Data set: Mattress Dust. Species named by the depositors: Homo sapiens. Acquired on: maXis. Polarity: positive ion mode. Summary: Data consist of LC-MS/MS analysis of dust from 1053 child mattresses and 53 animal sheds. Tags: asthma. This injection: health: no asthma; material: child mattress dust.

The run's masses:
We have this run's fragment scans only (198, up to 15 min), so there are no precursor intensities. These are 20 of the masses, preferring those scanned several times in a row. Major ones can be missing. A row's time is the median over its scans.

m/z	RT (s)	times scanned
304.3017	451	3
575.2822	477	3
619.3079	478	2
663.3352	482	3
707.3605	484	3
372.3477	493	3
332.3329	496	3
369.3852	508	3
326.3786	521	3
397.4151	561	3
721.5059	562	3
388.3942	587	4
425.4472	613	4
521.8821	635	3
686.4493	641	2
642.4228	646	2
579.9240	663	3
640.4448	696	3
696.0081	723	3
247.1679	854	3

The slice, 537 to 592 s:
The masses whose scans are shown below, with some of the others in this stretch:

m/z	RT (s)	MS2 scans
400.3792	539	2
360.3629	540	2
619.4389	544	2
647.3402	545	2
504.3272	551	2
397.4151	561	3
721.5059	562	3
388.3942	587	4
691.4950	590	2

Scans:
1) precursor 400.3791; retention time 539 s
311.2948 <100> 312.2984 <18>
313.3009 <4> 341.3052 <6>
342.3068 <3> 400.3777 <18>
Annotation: Tentatively 2-hydroxyethyl-dimethyl-(2-octadecanoyloxyethyl)azanium, CCCCCCCCCCCCCCCCCC(=O)OCC[N+](C)(C)CCO or a related isomer (C24H50NO3, [M]+). Estimated probability 0.59.
Annotated peaks: 311.2948 C20H39O2+ (loss of C4H11NO) | 341.3052 C21H41O3+ (loss of C3H9N) | 400.3777 precursor

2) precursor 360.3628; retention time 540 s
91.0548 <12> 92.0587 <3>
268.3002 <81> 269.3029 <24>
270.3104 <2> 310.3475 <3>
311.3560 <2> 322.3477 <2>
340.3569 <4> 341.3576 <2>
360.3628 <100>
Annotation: [M]+ of C25H46N; probably Cetalkonium, CCCCCCCCCCCCCCCC[N+](C)(C)Cc1ccccc1 or a near isomer. Estimated probability 0.83.
Annotated peaks: 91.0548 C7H7+ | 268.3002 C18H38N+ (loss of C7H8) | 360.3628 precursor

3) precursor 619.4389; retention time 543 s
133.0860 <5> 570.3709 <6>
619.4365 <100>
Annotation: The ion is C31H64NaO10+. This ion alone may not settle the call.

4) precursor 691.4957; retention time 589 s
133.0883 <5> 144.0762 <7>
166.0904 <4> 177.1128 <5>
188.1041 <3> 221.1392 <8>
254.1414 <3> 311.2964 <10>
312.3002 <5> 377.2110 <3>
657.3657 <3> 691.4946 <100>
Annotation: Ion C35H72NaO11+, likely [M+Na]+ of C35H72O11; structure open. This scan alone may not settle the call. Estimated probability 0.75.
Chance of each structure for C35H72O11 [M+Na]+: 0.32 CCCCCCCCCCCCCCCOCCOCCOCCOCCOCCOCCOCCOCCOCCOCCO | 0.06 CCCCCCCCCCCCCOCCOCCOCCOCCOCCOCCOCCOCCOCCOCCOCC | 0.03 CCCCCCCCCCCCOCC(C)OCC(C)OCC(C)OCCOCCOCCOCCOCCOCCOCCO | 0.59 other
Annotated peaks: 177.1128 C8H17O4+ | 221.1392 C10H21O5+ | 311.2964 C20H39O2+ | 691.4946 precursor

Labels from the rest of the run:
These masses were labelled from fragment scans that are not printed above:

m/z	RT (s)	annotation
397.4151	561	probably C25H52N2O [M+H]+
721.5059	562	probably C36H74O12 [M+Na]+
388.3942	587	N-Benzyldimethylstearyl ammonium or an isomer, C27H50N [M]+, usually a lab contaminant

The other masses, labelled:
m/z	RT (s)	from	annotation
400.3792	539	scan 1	tentatively 2-hydroxyethyl-dimethyl-(2-octadecanoyloxyethyl)azanium or an isomer, C24H50NO3 [M]+, usually a lab contaminant
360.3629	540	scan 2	likely Cetalkonium or an isomer, C25H46N [M]+, usually a lab contaminant
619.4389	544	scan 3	probably C31H64NaO10+
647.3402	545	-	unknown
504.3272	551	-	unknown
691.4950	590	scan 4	probably C35H72O11 [M+Na]+